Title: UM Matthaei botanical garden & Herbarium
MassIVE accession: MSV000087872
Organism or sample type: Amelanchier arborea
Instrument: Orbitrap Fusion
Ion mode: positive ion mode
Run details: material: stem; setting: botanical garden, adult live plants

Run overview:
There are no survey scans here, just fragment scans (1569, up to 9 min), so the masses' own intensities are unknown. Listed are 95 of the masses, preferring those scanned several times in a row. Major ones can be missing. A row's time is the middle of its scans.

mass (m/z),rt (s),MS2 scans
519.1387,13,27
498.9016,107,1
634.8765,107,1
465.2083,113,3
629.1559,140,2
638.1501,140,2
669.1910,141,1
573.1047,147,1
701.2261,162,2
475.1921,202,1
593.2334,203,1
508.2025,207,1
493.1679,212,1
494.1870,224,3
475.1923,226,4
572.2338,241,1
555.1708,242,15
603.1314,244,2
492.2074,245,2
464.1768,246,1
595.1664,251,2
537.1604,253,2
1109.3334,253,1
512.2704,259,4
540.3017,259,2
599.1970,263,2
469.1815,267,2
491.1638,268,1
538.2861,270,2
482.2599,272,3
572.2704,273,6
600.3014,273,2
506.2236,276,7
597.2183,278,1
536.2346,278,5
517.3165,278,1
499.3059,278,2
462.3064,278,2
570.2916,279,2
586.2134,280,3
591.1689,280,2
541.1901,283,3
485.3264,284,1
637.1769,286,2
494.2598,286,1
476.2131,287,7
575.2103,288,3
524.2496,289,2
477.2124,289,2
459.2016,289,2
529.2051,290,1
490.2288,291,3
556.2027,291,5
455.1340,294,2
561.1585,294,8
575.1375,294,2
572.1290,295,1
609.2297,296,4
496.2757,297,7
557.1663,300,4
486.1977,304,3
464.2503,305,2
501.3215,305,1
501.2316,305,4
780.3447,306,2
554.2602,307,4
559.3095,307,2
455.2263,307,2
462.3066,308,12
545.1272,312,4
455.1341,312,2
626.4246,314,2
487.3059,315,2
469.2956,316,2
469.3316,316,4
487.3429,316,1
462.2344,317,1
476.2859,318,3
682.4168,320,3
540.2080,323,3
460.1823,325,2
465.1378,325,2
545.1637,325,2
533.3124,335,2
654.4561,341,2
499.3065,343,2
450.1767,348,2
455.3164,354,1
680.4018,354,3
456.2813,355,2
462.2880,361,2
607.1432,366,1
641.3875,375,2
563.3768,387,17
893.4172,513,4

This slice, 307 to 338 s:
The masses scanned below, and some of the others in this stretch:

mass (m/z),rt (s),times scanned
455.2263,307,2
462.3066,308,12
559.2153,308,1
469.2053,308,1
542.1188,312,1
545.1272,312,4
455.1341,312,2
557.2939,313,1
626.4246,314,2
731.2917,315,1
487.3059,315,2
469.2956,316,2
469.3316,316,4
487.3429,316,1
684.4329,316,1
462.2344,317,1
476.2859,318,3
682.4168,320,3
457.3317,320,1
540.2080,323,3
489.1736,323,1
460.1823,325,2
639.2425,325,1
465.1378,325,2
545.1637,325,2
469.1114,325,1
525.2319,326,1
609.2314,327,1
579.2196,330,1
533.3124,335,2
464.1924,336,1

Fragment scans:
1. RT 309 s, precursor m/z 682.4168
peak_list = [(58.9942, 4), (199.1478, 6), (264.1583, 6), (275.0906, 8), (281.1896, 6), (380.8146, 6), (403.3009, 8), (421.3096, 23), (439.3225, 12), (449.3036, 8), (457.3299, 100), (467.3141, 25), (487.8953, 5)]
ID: [M+NH4]+ of C36H56O11; a weak lead is Ilexsaponin A1, CC1CCC2(C(=O)OC3OC(CO)C(O)C(O)C3O)CCC3(C)C(=CCC4C5(C)CCC(O)C(C)(C(=O)O)C5CCC43C)C2C1(C)O or something close to it.
Peak formulas, by exact mass:
199.1478 = C15H19+
275.0906 = C15H15O5+
281.1896 = C20H25O+
439.3225 = C29H43O3+
457.3299 = C29H45O4+

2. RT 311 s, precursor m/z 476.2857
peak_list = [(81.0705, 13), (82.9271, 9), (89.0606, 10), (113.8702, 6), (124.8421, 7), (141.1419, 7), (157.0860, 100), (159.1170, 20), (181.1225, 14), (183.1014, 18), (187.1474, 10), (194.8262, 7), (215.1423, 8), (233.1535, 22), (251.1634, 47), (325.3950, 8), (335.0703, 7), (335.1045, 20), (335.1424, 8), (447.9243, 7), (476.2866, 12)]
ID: Tentative composition C23H42NO9+. This ion alone may not settle the call.
Peak formulas, by exact mass:
81.0705 = C6H9+
89.0606 = C4H9O2+
157.0860 = C8H13O3+
159.1170 = C12H15+
181.1225 = C11H17O2+
183.1014 = C10H15O3+
187.1474 = C14H19+
215.1423 = C15H19O+
233.1535 = C15H21O2+
251.1634 = C15H23O3+
476.2866 = C23H42NO9+ (precursor)

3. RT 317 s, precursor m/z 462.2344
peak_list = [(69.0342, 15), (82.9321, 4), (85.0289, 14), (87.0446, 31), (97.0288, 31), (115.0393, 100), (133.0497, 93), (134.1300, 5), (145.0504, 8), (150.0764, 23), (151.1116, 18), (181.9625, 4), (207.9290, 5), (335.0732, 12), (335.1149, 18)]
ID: Ion formula C21H36NO10+; adduct and structure open.
Peak formulas, by exact mass:
69.0342 = C4H5O+
85.0289 = C4H5O2+
87.0446 = C4H7O2+
97.0288 = C5H5O2+
115.0393 = C5H7O3+
133.0497 = C5H9O4+
145.0504 = C6H9O4+
150.0764 = C5H12NO4+
151.1116 = C10H15O+

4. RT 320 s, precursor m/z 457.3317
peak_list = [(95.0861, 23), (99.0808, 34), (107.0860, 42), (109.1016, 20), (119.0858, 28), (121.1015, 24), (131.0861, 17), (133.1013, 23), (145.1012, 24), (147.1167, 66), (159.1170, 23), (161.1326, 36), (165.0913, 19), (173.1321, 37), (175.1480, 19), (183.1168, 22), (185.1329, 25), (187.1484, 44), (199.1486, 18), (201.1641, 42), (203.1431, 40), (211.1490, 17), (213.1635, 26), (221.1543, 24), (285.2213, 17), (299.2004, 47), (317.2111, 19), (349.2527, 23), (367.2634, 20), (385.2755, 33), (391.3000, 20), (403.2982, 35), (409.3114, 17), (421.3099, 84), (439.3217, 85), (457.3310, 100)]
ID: Ion formula C29H45O4+; adduct and structure open.
Peak formulas, by exact mass:
95.0861 = C7H11+
99.0808 = C6H11O+
107.0860 = C8H11+
109.1016 = C8H13+
119.0858 = C9H11+
121.1015 = C9H13+
131.0861 = C10H11+
133.1013 = C10H13+
145.1012 = C11H13+
147.1167 = C11H15+
159.1170 = C12H15+
161.1326 = C12H17+
165.0913 = C10H13O2+
173.1321 = C13H17+
175.1480 = C13H19+
183.1168 = C14H15+
185.1329 = C14H17+
187.1484 = C14H19+
199.1486 = C15H19+
201.1641 = C15H21+
203.1431 = C14H19O+
211.1490 = C16H19+
213.1635 = C16H21+
221.1543 = C14H21O2+
285.2213 = C20H29O+
299.2004 = C20H27O2+
317.2111 = C20H29O3+
367.2634 = C25H35O2+ (loss of C4H10O2)
385.2755 = C25H37O3+ (loss of C4H8O)
391.3000 = C28H39O+
403.2982 = C29H39O+ (loss of 3 H2O)
409.3114 = C28H41O2+ (loss of CH4O2)
421.3099 = C29H41O2+ (loss of 2 H2O)
439.3217 = C29H43O3+ (loss of H2O)
457.3310 = C29H45O4+ (precursor)

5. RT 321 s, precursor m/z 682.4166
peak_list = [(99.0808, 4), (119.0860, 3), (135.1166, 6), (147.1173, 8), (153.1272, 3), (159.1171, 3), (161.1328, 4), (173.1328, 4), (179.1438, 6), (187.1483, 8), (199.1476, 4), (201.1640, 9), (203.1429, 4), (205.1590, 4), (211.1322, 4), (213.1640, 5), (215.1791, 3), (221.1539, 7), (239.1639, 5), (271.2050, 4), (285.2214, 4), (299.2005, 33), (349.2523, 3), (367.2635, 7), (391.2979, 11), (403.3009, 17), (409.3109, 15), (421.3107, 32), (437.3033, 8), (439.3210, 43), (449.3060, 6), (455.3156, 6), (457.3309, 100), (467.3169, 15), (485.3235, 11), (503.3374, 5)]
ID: [M+NH4]+ of C36H56O11; a weak lead is Ilexsaponin A1, CC1CCC2(C(=O)OC3OC(CO)C(O)C(O)C3O)CCC3(C)C(=CCC4C5(C)CCC(O)C(C)(C(=O)O)C5CCC43C)C2C1(C)O or something close to it.
Peak formulas, by exact mass:
135.1166 = C10H15+
147.1173 = C11H15+
161.1328 = C12H17+
173.1328 = C13H17+
179.1438 = C12H19O+
187.1483 = C14H19+
199.1476 = C15H19+
201.1640 = C15H21+
213.1640 = C16H21+
221.1539 = C14H21O2+
239.1639 = C14H23O3+
271.2050 = C19H27O+
299.2005 = C20H27O2+
367.2635 = C25H35O2+
409.3109 = C28H41O2+
439.3210 = C29H43O3+
455.3156 = C29H43O4+
457.3309 = C29H45O4+
503.3374 = C30H47O6+

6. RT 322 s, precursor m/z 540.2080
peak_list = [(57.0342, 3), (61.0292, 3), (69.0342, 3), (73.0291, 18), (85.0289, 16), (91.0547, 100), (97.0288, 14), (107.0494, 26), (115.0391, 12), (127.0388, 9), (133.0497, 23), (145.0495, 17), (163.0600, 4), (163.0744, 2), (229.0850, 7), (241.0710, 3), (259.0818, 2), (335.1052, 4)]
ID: Likely formula C25H30O12 ([M+NH4]+, ion C25H34NO12+).
Peak formulas, by exact mass:
73.0291 = C3H5O2+
85.0289 = C4H5O2+
91.0547 = C7H7+
97.0288 = C5H5O2+
107.0494 = C7H7O+
115.0391 = C5H7O3+
127.0388 = C6H7O3+
133.0497 = C5H9O4+
145.0495 = C6H9O4+
163.0600 = C6H11O5+
229.0850 = C14H13O3+

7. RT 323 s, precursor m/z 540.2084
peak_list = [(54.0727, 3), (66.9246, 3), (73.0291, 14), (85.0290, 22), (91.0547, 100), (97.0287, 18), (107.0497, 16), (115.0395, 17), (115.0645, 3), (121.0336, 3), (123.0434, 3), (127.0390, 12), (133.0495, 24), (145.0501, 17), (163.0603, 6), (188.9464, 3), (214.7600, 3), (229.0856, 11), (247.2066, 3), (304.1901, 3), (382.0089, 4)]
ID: Likely formula C25H30O12 ([M+NH4]+, ion C25H34NO12+).
Peak formulas, by exact mass:
73.0291 = C3H5O2+
85.0290 = C4H5O2+
91.0547 = C7H7+
97.0287 = C5H5O2+
107.0497 = C7H7O+
115.0395 = C5H7O3+
127.0390 = C6H7O3+
133.0495 = C5H9O4+
145.0501 = C6H9O4+
163.0603 = C6H11O5+
229.0856 = C14H13O3+

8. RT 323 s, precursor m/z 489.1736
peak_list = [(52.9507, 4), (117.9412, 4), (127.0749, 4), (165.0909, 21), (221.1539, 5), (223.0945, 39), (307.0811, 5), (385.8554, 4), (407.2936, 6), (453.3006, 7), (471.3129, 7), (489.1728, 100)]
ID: Candidate ion formulas, none certain: C23H30NaO10+ 0.49. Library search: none.

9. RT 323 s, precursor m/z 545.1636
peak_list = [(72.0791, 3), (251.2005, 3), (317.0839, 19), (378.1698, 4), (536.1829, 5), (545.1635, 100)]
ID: Elutes with scan 6, and together they fit one molecule, C25H30O12, as [M+NH4]+ there and [M+Na]+ here. The ion is then C25H30NaO12+.
Ranked candidates for C25H30O12 [M+Na]+:
12% Lysidiside l, Oc1ccc(C=Cc2cc(O)cc(OC3OC(COC4OCC(O)C(O)C4O)C(O)C(O)C3O)c2)cc1
3% Lysidiside m, OCC1OC(OC2C(Oc3cc(O)cc(C=Cc4ccc(O)cc4)c3)OCC(O)C2O)C(O)C(O)C1O
85% something else
Peak formulas, by exact mass:
317.0839 = C11H18NaO9+
545.1635 = C25H30NaO12+ (precursor)

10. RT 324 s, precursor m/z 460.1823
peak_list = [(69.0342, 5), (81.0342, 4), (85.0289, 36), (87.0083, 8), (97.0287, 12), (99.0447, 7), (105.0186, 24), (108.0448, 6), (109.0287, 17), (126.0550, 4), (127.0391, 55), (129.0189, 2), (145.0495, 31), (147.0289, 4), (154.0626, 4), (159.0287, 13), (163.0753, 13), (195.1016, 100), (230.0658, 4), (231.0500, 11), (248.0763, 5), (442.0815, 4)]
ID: Likely formula C20H26O11 ([M+NH4]+, ion C20H30NO11+).
Ranked candidates for C20H26O11 [M+NH4]+:
11% C=CCc1cc(OC)c(OC2OC(COC(=O)CC(=O)O)C(O)C(O)C2O)c(OC)c1 (in silico)
89% something else
Peak formulas, by exact mass:
69.0342 = C4H5O+
81.0342 = C5H5O+
85.0289 = C4H5O2+
87.0083 = C3H3O3+
97.0287 = C5H5O2+
99.0447 = C5H7O2+
105.0186 = C3H5O4+
109.0287 = C6H5O2+
127.0391 = C6H7O3+
145.0495 = C6H9O4+
147.0289 = C5H7O5+
159.0287 = C6H7O5+
163.0753 = C10H11O2+
195.1016 = C11H15O3+
230.0658 = C9H12NO6+
231.0500 = C9H11O7+
248.0763 = C9H14NO7+

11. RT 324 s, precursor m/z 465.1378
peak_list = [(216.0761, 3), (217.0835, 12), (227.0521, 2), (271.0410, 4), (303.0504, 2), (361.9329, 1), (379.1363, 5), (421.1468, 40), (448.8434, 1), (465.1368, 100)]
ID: Appears at about the same time as scan 10, and together they fit one molecule, C20H26O11, as [M+NH4]+ there and [M+Na]+ here. That would make the ion C20H26NaO11+.
Ranked candidates for C20H26O11 [M+Na]+:
18% CC=Cc1cc(OC)c(OC2OC(COC(=O)CC(=O)O)C(O)C(O)C2O)c(OC)c1 (in silico)
82% something else
Peak formulas, by exact mass:
217.0835 = C11H14NaO3+
227.0521 = C8H12NaO6+
379.1363 = C17H24NaO8+ (loss of C3H2O3)
421.1468 = C19H26NaO9+ (loss of CO2)
465.1368 = C20H26NaO11+ (precursor)

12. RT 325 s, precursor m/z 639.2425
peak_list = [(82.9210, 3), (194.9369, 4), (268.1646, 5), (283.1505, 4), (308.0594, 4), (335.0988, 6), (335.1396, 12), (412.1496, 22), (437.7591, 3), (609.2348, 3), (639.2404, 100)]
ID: Precursor loses CH2O to 609.2348. Candidate ion formulas, none certain: C29H44NaO12S+ 0.13. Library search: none.

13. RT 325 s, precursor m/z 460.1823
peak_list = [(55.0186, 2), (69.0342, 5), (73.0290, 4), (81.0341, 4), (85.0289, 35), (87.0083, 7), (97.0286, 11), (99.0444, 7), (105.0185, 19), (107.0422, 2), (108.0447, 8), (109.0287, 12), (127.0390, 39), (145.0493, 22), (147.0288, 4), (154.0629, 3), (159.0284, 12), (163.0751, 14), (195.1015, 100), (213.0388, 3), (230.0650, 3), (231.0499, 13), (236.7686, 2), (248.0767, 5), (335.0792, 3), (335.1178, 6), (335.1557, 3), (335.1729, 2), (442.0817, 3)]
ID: Likely formula C20H26O11 ([M+NH4]+, ion C20H30NO11+).
Ranked candidates for C20H26O11 [M+NH4]+:
11% C=CCc1cc(OC)c(OC2OC(COC(=O)CC(=O)O)C(O)C(O)C2O)c(OC)c1 (in silico)
89% something else
Peak formulas, by exact mass:
69.0342 = C4H5O+
73.0290 = C3H5O2+
85.0289 = C4H5O2+
87.0083 = C3H3O3+
97.0286 = C5H5O2+
99.0444 = C5H7O2+
105.0185 = C3H5O4+
109.0287 = C6H5O2+
127.0390 = C6H7O3+
145.0493 = C6H9O4+
159.0284 = C6H7O5+
163.0751 = C10H11O2+
195.1015 = C11H15O3+
231.0499 = C9H11O7+
248.0767 = C9H14NO7+

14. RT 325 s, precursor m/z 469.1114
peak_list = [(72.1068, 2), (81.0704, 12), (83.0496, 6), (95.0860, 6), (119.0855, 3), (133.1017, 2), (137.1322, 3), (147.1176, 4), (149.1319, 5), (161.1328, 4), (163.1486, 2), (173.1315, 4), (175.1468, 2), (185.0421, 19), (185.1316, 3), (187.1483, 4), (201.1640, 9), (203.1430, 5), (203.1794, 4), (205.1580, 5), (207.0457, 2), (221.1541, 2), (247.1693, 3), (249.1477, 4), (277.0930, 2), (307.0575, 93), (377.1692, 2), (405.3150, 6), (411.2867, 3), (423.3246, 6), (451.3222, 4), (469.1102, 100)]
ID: Likely formula C22H22O10 ([M+Na]+, ion C22H22NaO10+).
Peak formulas, by exact mass:
81.0704 = C6H9+
83.0496 = C5H7O+
95.0860 = C7H11+
147.1176 = C11H15+
149.1319 = C11H17+
161.1328 = C12H17+
185.0421 = C6H10NaO5+
187.1483 = C14H19+
203.1430 = C14H19O+
307.0575 = C16H12NaO5+
469.1102 = C22H22NaO10+ (precursor)

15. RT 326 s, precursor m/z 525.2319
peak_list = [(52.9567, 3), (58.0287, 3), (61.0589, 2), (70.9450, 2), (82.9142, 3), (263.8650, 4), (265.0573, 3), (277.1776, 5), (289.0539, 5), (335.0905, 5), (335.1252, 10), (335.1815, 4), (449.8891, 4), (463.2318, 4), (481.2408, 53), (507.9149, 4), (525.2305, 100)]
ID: Likely formula C24H38O11 ([M+Na]+, ion C24H38NaO11+). This scan alone may not settle the call.
Peak formulas, by exact mass:
277.1776 = C15H26NaO3+
289.0539 = C9H14NaO9+
335.1815 = C17H28NaO5+
463.2318 = C23H36NaO8+ (loss of CH2O3)
481.2408 = C23H38NaO9+ (loss of CO2)
525.2305 = C24H38NaO11+ (precursor)

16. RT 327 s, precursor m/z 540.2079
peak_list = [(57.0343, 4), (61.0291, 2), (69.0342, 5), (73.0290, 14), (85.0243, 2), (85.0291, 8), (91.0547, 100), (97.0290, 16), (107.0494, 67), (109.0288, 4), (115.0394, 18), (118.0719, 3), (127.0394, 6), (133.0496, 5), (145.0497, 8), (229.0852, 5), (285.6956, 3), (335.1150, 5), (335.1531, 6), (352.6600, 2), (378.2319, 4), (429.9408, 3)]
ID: Likely formula C25H30O12 ([M+NH4]+, ion C25H34NO12+).
Peak formulas, by exact mass:
69.0342 = C4H5O+
73.0290 = C3H5O2+
85.0291 = C4H5O2+
91.0547 = C7H7+
97.0290 = C5H5O2+
107.0494 = C7H7O+
115.0394 = C5H7O3+
127.0394 = C6H7O3+
133.0496 = C5H9O4+
145.0497 = C6H9O4+
229.0852 = C14H13O3+

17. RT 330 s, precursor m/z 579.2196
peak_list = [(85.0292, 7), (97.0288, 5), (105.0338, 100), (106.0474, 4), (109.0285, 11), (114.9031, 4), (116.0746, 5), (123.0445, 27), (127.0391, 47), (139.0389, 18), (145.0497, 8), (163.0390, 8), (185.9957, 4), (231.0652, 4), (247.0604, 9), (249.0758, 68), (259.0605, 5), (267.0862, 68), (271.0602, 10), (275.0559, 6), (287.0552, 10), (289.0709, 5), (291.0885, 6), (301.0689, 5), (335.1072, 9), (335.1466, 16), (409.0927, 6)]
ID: By mass alone: 127.0391 C6H7O3+, 123.0445 C7H7O2+, 109.0285 C6H5O2+, 97.0288 C5H5O2+, 85.0292 C4H5O2+. Candidate ion formulas, none certain: C27H35N2O12+ 0.09. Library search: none.

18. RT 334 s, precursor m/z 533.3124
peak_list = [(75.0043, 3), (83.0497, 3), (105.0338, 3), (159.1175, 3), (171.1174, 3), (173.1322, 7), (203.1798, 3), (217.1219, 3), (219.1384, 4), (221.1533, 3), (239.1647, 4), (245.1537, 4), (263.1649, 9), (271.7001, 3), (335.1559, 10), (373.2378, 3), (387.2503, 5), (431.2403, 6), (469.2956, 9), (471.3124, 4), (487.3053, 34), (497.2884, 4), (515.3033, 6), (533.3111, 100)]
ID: Tentative composition C30H45O8+.
Ranked candidates for C30H44O8 [M+H]+:
12% CC1CCC2(C(=O)O)CCC3(C)C(=CCC4C5(C)CC(=O)OCC(CO)(C(=O)O)C5CCC43C)C2C1(C)O
88% something else
Peak formulas, by exact mass:
83.0497 = C5H7O+
105.0338 = C7H5O+
159.1175 = C12H15+
171.1174 = C13H15+
173.1322 = C13H17+
203.1798 = C15H23+
217.1219 = C14H17O2+
219.1384 = C14H19O2+
221.1533 = C14H21O2+
239.1647 = C14H23O3+
245.1537 = C16H21O2+
263.1649 = C16H23O3+
373.2378 = C23H33O4+
469.2956 = C29H41O5+ (loss of CH2O2 + H2O)
471.3124 = C29H43O5+ (loss of CH2O3)
487.3053 = C29H43O6+ (loss of CH2O2)
497.2884 = C30H41O6+ (loss of 2 H2O)
515.3033 = C30H43O7+ (loss of H2O)
533.3111 = C30H45O8+ (precursor)

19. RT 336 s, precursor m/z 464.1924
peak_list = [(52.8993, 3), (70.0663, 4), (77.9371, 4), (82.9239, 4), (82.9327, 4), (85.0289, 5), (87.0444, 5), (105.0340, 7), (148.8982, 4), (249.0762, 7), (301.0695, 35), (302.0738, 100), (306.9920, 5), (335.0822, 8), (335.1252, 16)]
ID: By mass alone: 85.0289 C4H5O2+. No formula scored well. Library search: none.

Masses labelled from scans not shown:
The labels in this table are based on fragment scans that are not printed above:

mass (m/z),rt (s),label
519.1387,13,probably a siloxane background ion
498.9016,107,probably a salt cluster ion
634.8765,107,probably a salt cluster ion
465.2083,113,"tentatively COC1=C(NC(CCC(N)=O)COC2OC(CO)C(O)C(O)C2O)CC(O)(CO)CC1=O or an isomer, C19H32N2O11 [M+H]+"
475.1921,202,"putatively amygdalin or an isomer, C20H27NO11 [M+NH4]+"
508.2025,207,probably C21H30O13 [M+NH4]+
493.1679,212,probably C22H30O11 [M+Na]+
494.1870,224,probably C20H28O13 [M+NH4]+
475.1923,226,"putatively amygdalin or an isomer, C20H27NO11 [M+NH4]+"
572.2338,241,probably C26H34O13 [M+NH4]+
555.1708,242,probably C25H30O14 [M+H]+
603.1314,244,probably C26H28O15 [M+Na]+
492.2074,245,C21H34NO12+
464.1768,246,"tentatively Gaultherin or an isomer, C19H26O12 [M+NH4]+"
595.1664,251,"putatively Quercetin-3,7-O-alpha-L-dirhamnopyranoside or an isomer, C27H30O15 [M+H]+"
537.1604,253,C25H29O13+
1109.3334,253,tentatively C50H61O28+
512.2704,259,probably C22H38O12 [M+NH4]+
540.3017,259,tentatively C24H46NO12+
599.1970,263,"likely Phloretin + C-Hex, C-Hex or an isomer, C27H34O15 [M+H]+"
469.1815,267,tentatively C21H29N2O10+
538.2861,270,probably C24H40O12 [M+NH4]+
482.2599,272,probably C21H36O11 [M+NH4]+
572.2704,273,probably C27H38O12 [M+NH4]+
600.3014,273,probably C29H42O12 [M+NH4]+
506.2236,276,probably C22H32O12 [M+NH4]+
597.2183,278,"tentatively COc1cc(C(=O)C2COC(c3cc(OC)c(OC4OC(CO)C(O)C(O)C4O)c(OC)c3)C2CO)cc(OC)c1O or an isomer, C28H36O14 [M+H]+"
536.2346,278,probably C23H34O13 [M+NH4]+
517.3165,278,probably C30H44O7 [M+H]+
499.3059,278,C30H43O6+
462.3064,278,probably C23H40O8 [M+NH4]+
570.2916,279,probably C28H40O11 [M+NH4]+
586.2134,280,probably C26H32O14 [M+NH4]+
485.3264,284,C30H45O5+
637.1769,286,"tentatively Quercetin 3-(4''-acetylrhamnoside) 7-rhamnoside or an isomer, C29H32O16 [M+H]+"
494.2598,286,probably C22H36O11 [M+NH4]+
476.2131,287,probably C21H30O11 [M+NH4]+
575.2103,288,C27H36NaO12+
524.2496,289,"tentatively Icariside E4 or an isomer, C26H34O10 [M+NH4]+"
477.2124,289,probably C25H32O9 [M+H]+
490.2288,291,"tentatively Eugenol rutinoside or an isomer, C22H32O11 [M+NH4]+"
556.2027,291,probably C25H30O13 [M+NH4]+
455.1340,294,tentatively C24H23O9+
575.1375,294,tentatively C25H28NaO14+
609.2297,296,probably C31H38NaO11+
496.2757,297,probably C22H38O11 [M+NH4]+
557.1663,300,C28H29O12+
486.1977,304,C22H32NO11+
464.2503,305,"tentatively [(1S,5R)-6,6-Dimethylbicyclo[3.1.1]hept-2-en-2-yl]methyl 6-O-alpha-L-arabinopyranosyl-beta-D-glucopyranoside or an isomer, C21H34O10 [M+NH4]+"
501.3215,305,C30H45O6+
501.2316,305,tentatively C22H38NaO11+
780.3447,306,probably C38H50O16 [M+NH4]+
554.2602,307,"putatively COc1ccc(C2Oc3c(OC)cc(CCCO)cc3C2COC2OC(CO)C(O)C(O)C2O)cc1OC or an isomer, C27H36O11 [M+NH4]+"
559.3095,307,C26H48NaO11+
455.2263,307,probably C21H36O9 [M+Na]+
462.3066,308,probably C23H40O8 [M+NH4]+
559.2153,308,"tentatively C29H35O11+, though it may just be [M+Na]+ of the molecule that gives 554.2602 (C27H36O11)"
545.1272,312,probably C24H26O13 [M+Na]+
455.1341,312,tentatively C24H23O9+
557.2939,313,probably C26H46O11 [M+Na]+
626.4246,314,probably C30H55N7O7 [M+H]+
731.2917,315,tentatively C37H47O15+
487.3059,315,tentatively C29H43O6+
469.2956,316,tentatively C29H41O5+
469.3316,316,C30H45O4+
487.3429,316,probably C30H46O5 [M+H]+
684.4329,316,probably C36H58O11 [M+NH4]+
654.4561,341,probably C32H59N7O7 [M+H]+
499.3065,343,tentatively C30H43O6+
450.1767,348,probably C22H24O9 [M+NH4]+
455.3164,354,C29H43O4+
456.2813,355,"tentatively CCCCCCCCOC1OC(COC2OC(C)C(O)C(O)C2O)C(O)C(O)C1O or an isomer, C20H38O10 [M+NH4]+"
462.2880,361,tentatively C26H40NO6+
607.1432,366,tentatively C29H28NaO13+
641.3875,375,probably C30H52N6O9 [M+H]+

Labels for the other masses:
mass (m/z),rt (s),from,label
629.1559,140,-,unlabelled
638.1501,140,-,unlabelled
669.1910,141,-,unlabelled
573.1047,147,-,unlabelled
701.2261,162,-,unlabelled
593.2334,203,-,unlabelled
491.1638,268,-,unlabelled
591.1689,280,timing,probably [M+Na]+ of the molecule that gives 586.2134 (C26H32O14)
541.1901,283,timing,probably [M+Na]+ of the molecule that gives 536.2346 (C23H34O13)
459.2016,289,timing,probably [M+H-H2O]+ of the molecule that gives 477.2124 (C25H32O9)
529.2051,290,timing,probably [M+Na]+ of the molecule that gives 524.2496 (tentatively Icariside E4 or an isomer)
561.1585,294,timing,probably [M+Na]+ of the molecule that gives 556.2027 (C25H30O13)
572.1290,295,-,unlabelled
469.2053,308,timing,probably [M+Na]+ of the molecule that gives 464.2503 (C21H34O10)
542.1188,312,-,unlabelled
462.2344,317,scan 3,C21H36NO10+
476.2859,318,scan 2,tentatively C23H42NO9+
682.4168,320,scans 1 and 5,"tentatively Ilexsaponin A1 or an isomer, C36H56O11 [M+NH4]+"
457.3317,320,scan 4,C29H45O4+
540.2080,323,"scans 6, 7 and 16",probably C25H30O12 [M+NH4]+
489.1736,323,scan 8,unlabelled
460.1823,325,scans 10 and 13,probably C20H26O11 [M+NH4]+
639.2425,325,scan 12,unlabelled
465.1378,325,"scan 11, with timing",probably [M+Na]+ of the molecule that gives 460.1823 (C20H26O11)
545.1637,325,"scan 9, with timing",probably [M+Na]+ of the molecule that gives 540.2080 (C25H30O12)
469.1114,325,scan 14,probably C22H22O10 [M+Na]+
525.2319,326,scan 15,probably C24H38O11 [M+Na]+
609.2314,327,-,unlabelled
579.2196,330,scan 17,unlabelled
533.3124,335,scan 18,tentatively C30H45O8+
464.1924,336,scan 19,unlabelled
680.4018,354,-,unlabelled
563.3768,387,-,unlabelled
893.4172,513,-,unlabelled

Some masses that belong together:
- At 278 s, 2 masses probably come from one molecule, C23H34O13: 536.2346 [M+NH4]+ and 541.1901 [M+Na]+.
- At 280 s, 2 masses probably come from one molecule, C26H32O14: 586.2134 [M+NH4]+ and 591.1689 [M+Na]+.
- At 289 s, 2 masses probably come from one molecule, tentatively Icariside E4 or an isomer (C26H34O10): 524.2496 [M+NH4]+ and 529.2051 [M+Na]+.
- At 289 s, 2 masses probably come from one molecule, C25H32O9: 477.2124 [M+H]+ and 459.2016 [M+H-H2O]+.
- At 291 s, 2 masses probably come from one molecule, C25H30O13: 556.2027 [M+NH4]+ and 561.1585 [M+Na]+.
- At 305 s, 2 masses probably come from one molecule, tentatively [(1S,5R)-6,6-Dimethylbicyclo[3.1.1]hept-2-en-2-yl]methyl 6-O-alpha-L-arabinopyranosyl-beta-D-glucopyranoside or an isomer (C21H34O10): 464.2503 [M+NH4]+ and 469.2053 [M+Na]+.
- At 323 s, 2 masses probably come from one molecule, C25H30O12: 540.2080 [M+NH4]+ and 545.1637 [M+Na]+.
- At 325 s, 2 masses probably come from one molecule, C20H26O11: 460.1823 [M+NH4]+ and 465.1378 [M+Na]+.